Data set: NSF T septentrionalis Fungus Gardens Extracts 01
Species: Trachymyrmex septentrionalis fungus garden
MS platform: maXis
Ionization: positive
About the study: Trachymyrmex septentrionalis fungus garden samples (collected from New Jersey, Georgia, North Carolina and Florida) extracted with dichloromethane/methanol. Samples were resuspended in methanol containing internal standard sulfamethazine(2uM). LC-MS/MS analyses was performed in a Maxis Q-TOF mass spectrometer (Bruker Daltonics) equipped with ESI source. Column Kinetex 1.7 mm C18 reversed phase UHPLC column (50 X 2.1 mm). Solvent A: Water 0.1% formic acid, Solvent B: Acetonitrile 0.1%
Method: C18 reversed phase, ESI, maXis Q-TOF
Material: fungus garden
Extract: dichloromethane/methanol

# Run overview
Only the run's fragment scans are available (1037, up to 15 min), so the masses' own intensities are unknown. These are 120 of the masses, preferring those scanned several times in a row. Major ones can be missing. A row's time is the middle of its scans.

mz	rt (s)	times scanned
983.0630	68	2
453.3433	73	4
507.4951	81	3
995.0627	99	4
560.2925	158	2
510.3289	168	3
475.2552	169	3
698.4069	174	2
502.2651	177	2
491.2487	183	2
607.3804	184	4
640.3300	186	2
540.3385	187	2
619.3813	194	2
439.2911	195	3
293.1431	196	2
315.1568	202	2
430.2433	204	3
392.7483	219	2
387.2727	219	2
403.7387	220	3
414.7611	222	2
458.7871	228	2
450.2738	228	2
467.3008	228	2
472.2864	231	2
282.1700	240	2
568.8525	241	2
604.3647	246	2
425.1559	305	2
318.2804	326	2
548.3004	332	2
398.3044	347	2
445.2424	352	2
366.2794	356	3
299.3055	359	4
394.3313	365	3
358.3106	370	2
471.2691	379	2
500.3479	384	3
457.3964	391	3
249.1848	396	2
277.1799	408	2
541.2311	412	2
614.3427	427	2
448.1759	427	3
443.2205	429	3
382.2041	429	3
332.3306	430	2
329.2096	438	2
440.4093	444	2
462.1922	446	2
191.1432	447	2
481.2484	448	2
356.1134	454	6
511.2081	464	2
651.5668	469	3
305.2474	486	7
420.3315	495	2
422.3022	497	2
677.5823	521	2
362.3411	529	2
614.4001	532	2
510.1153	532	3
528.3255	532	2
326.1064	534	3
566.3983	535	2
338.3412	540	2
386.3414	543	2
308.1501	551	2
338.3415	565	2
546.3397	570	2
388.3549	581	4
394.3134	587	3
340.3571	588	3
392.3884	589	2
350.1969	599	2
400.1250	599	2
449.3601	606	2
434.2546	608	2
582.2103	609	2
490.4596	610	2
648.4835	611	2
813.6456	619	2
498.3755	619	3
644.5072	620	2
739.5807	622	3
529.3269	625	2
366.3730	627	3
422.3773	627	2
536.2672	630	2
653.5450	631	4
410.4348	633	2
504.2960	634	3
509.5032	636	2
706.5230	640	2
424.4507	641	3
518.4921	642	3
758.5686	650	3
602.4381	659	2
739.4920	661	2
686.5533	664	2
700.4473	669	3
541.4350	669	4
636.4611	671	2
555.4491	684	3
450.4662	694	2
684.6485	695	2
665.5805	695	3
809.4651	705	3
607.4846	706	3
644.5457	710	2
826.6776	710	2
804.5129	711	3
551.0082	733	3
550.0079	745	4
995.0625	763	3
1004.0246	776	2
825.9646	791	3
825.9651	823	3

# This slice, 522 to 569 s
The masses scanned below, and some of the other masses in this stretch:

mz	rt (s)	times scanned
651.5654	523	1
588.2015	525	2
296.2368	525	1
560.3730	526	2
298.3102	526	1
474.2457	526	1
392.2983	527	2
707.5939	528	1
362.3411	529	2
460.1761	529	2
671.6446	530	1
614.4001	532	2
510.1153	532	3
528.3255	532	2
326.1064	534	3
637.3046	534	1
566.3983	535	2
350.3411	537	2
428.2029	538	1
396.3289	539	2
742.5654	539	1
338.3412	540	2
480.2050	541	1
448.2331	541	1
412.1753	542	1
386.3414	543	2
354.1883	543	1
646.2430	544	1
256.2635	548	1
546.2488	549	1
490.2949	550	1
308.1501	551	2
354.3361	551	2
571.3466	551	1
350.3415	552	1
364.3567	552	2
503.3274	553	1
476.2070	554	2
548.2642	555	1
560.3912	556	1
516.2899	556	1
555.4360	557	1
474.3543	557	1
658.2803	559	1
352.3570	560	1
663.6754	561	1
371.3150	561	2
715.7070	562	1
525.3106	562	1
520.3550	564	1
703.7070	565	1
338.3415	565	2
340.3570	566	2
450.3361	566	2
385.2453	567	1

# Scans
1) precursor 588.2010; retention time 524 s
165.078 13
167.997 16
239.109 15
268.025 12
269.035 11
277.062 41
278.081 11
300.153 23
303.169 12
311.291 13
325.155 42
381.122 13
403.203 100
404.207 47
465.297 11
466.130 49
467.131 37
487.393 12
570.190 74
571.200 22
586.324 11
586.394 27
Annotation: Tentative formulas, best first: C28H34N3O9S+ 0.24. Losses from the precursor: H2O to 570.190.

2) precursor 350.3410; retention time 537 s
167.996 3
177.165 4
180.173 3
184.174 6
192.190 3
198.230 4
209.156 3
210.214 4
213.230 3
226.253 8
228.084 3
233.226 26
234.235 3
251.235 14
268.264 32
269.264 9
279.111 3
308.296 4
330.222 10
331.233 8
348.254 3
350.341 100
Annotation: Ion formula probably C23H44NO+. Estimated probability 0.79.
Peaks: 350.341 C23H44NO+ (precursor); 308.296 C20H38NO+; 268.264 C17H34NO+; 233.226 C17H29+; 226.253 C15H32N+

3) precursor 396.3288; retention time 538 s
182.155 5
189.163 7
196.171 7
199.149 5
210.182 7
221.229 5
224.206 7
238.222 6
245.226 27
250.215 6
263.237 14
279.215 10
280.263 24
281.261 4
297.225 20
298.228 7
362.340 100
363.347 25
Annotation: Ion formula probably C24H46NOS+. Estimated probability 0.56.
Peaks: 362.340 C24H44NO+; 297.225 C18H33OS+; 280.263 C18H34NO+; 279.215 C18H31S+; 263.237 C18H31O+; 250.215 C16H28NO+; 245.226 C18H29+; 189.163 C14H21+

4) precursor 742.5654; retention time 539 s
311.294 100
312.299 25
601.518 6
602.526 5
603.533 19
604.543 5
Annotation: [M+NH4]+ of C38H76O12; a weak lead is CCCCCCCCCCCCCCCCCC(=O)OCCOCCOCCOCCOCCOCCOCCOCCOCCOCCO or something close to it. Estimated probability 0.65.
Peaks: 311.294 C20H39O2+

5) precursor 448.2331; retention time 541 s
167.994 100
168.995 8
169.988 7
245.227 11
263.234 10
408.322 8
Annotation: Likely formula C25H37NO2S2 ([M+H]+, ion C25H38NO2S2+). Estimated probability 0.74.
Peaks: 245.227 C18H29+; 167.994 C7H6NS2+
Possible structures for C25H37NO2S2 [M+H]+ (probability): CCCCCCC(O)CC=CCCCCCCCC(=O)Sc1nc2ccccc2s1 (in silico): 19%; something else: 81%

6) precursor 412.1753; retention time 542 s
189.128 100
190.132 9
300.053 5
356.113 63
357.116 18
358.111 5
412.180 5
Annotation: Reads as metal adduct ion. Estimated probability 0.54.

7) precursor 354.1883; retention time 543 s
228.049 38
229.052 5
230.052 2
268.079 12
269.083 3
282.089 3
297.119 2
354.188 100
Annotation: Ion formula probably C22H28NOS+. Estimated probability 0.61.
Peaks: 354.188 C22H28NOS+ (precursor); 268.079 C16H14NOS+; 228.049 C13H10NOS+

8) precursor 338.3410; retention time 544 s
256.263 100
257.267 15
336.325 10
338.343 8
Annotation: [M+H]+ of C22H43NO; probably N-cyclohexylhexadecanamide, CCCCCCCCCCCCCCCC(=O)NC1CCCCC1 or a near isomer. Estimated probability 0.74. Likely class: Fatty Acyls.
Peaks: 338.343 C22H44NO+ (precursor); 256.263 C16H34NO+

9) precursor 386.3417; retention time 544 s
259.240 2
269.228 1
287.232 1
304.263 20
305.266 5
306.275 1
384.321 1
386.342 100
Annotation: Ion formula probably C26H44NO+. This scan alone may not settle the call. Estimated probability 0.77.
Peaks: 386.342 C26H44NO+ (precursor); 304.263 C20H34NO+

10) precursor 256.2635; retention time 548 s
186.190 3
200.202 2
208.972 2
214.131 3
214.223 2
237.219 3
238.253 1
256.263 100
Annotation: Ion formula probably C16H34NO+.

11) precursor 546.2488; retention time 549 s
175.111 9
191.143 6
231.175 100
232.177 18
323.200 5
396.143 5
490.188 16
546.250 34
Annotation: Tentative formulas, best first: C27H41NNaO7S+ 0.15.

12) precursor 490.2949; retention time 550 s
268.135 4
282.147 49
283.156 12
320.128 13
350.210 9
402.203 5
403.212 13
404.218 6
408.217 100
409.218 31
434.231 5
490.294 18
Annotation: Tentative formulas, best first: C31H40NO4+ 0.74. If right, neutral C31H39NO4, [M+H]+. Assuming C31H40NO4+: peaks explained: 434.231 C27H32NO4+, 408.217 C25H30NO4+, 350.210 C23H28NO2+, 320.128 C20H18NO3+, 282.147 C18H20NO2+.

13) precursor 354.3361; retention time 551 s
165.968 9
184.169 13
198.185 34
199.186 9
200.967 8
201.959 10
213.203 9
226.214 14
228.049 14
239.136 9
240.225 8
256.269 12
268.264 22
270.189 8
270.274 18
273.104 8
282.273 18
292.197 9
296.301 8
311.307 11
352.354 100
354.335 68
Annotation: Ion formula probably C22H44NO2+. Some main peaks are unassigned, so the spectrum may be mixed.

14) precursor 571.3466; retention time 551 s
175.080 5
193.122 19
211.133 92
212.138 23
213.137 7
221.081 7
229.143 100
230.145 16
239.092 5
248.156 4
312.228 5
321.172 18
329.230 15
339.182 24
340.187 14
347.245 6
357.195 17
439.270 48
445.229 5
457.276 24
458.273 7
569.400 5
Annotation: Ion formula probably C30H51O10+. Estimated probability 0.58.
Peaks: 439.270 C24H39O7+; 340.187 C18H28O6+•; 329.230 C18H33O5+; 239.092 C12H15O5+; 229.143 C12H21O4+; 221.081 C12H13O4+; 211.133 C12H19O3+; 193.122 C12H17O2+

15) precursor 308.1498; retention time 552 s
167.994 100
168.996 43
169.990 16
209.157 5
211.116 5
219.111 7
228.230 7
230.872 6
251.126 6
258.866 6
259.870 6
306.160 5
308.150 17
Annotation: Ion formula probably C17H26NS2+. This scan alone may not settle the call. Estimated probability 0.70.
Peaks: 308.150 C17H26NS2+ (precursor); 167.994 C7H6NS2+
Possible structures for C17H25NS2 [M+H]+ (probability): 2-decylsulfanyl-1,3-benzothiazole, CCCCCCCCCCSc1nc2ccccc2s1: 24%; something else: 76%

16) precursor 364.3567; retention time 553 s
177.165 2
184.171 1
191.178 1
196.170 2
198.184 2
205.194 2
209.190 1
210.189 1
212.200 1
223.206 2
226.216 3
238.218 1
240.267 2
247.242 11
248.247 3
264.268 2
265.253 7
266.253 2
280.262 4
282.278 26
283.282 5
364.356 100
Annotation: Tentatively the lipid FA 18:1 amide of cyclohexylamine (C24H45NO, [M+H]+). Estimated probability 0.50.
Peaks: 364.356 C24H46NO+ (precursor); 282.278 C18H36NO+; 280.262 C18H34NO+; 265.253 C18H33O+; 264.268 C18H34N+; 247.242 C18H31+; 226.216 C14H28NO+; 223.206 C15H27O+; 212.200 C13H26NO+; 209.190 C14H25O+; 205.194 C15H25+; 196.170 C12H22NO+

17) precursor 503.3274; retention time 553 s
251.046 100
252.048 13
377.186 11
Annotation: Likely formula C30H47O4P ([M+H]+, ion C30H48O4P+). This scan alone may not settle the call. Estimated probability 0.73.
Peaks: 377.186 C21H30O4P+; 251.046 C12H12O4P+
Possible structures for C30H47O4P [M+H]+ (probability): bis(4-nonylphenyl) hydrogen phosphate, CCCCCCCCCc1ccc(OP(=O)(O)Oc2ccc(CCCCCCCCC)cc2)cc1: 28%; dinonyl (2-phenylphenyl) phosphate, CCCCCCCCCOP(=O)(OCCCCCCCCC)Oc1ccccc1-c1ccccc1: 10%; 2-heptylundecyl diphenyl phosphate, CCCCCCCCCC(CCCCCCC)COP(=O)(Oc1ccccc1)Oc1ccccc1: 4%; something else: 58%

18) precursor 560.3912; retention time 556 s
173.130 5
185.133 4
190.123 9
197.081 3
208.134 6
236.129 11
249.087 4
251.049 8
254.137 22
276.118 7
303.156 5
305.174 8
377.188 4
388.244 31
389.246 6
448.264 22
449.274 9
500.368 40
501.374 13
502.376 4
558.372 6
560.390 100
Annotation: Likely formula C31H55NO6 ([M+Na]+, ion C31H55NNaO6+). Estimated probability 0.82.
Peaks: 560.390 C31H55NNaO6+ (precursor); 449.274 C23H40NNaO6+•; 448.264 C23H39NNaO6+; 388.244 C21H35NNaO4+; 305.174 C18H25O4+; 303.156 C16H24NaO4+; 254.137 C13H20NO4+; 208.134 C12H18NO2+; 197.081 C10H13O4+; 190.123 C12H16NO+

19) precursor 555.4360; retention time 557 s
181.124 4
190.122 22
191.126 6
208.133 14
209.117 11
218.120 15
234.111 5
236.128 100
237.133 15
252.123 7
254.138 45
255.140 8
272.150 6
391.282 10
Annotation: Elutes with scan 18, and together they fit one molecule, C31H55NO6, as [M+Na]+ there and [M+NH4]+ here. So this ion is probably C31H59N2O6+.
Peaks: 272.150 C13H22NO5+; 254.138 C13H20NO4+; 252.123 C13H18NO4+; 236.128 C13H18NO3+; 209.117 C12H17O3+; 208.133 C12H18NO2+; 190.122 C12H16NO+

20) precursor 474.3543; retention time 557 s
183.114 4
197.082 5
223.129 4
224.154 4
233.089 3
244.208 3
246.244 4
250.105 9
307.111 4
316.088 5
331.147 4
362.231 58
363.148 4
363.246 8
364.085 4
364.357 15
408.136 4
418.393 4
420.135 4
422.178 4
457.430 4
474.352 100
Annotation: Ion formula probably C27H49NNaO4+. Another ion of the same compound would help confirm this. Estimated probability 0.73.
Peaks: 474.352 C27H49NNaO4+ (precursor); 364.357 C24H46NO+; 362.231 C19H33NNaO4+; 250.105 C11H17NNaO4+; 223.129 C11H20NaO3+

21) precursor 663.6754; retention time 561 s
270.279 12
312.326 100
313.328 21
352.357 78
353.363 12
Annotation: Ion formula probably C43H87N2O2+. Estimated probability 0.72.
Peaks: 352.357 C23H46NO+; 312.326 C20H42NO+; 270.279 C17H36NO+

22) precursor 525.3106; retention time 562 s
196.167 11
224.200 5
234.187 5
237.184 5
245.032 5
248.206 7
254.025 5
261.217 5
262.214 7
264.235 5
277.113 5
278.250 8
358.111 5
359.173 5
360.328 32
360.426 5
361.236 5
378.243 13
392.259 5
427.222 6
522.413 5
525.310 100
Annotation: Ion formula probably C30H47NaO4P+. Another ion of the same compound would help confirm this.

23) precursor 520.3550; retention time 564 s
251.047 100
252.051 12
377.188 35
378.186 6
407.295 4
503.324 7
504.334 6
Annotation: Ion formula probably C30H51NO4P+. Estimated probability 0.57. Likely class: Organic phosphoric acids and derivatives.
Peaks: 377.188 C21H30O4P+; 251.047 C12H12O4P+
Possible structures for C30H47O4P [M+NH4]+ (probability): bis(4-nonylphenyl) hydrogen phosphate, CCCCCCCCCc1ccc(OP(=O)(O)Oc2ccc(CCCCCCCCC)cc2)cc1: 32%; bis(2-nonylphenyl) hydrogen phosphate, CCCCCCCCCc1ccccc1OP(=O)(O)Oc1ccccc1CCCCCCCCC: 6%; something else: 62%

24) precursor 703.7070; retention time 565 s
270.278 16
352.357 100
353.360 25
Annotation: The ion at 352.357 would be the monomer if this is a proton-bound dimer. Tentative formulas, best first: C46H91N2O2+ 0.27.

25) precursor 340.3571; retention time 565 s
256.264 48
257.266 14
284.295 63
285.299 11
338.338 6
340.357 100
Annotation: Ion formula probably C22H46NO+. The call may need more than this one scan. Estimated probability 0.67.
Peaks: 340.357 C22H46NO+ (precursor); 284.295 C18H38NO+; 256.264 C16H34NO+

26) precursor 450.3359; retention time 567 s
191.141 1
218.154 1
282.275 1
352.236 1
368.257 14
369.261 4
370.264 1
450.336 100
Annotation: Ion formula probably C30H44NO2+. Estimated probability 0.53.
Peaks: 450.336 C30H44NO2+ (precursor); 368.257 C24H34NO2+; 218.154 C14H20NO+

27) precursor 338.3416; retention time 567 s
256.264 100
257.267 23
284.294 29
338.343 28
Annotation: Likely formula C22H43NO ([M+H]+, ion C22H44NO+). Estimated probability 0.93.
Peaks: 338.343 C22H44NO+ (precursor); 284.294 C18H38NO+; 256.264 C16H34NO+
Possible structures for C22H43NO [M+H]+ (probability): N-cyclohexylhexadecanamide, CCCCCCCCCCCCCCCC(=O)NC1CCCCC1: 21%; something else: 79%

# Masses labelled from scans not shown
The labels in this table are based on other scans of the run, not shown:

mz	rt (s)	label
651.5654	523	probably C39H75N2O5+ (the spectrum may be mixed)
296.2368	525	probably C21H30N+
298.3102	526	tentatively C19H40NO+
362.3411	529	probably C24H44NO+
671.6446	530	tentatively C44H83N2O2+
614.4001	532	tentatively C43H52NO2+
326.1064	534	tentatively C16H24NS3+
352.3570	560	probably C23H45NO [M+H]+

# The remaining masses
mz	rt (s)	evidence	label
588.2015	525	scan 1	unknown
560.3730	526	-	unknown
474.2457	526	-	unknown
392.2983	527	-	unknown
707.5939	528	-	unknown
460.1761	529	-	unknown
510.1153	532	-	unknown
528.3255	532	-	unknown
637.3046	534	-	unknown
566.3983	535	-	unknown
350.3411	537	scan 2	tentatively C23H44NO+
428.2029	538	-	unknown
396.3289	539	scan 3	tentatively C24H46NOS+
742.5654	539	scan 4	tentatively CCCCCCCCCCCCCCCCCC(=O)OCCOCCOCCOCCOCCOCCOCCOCCOCCOCCO or an isomer, C38H76O12 [M+NH4]+, usually a lab contaminant
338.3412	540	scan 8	likely N-cyclohexylhexadecanamide or an isomer, C22H43NO [M+H]+, usually a lab contaminant
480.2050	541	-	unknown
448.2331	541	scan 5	probably C25H37NO2S2 [M+H]+
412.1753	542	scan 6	probably a metal adduct ion
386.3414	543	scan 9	tentatively C26H44NO+
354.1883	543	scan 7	tentatively C22H28NOS+
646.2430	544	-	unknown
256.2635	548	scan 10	tentatively C16H34NO+
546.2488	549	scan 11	unknown
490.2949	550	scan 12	unknown
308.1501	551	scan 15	tentatively C17H26NS2+
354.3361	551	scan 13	tentatively C22H44NO2+ (the spectrum may be mixed)
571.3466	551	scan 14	tentatively C30H51O10+
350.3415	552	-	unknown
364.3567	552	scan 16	tentatively FA 18:1 amide of cyclohexylamine, C24H45NO [M+H]+, usually a lab contaminant
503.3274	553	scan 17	probably C30H47O4P [M+H]+
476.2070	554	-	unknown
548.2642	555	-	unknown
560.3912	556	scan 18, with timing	probably [M+Na]+ of the molecule that gives 555.4360 (C31H55NO6)
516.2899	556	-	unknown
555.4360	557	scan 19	probably C31H55NO6 [M+NH4]+
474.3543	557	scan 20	tentatively C27H49NNaO4+
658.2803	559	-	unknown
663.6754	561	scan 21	tentatively C43H87N2O2+
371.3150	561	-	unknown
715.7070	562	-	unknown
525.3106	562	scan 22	tentatively C30H47NaO4P+
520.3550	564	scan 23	tentatively C30H51NO4P+
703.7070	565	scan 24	unknown
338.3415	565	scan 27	probably C22H43NO [M+H]+
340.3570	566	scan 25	tentatively C22H46NO+
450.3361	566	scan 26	tentatively C30H44NO2+
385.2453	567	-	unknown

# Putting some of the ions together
- At 557 s, 2 masses probably come from one molecule, C31H55NO6: 555.4360 [M+NH4]+ and 560.3912 [M+Na]+.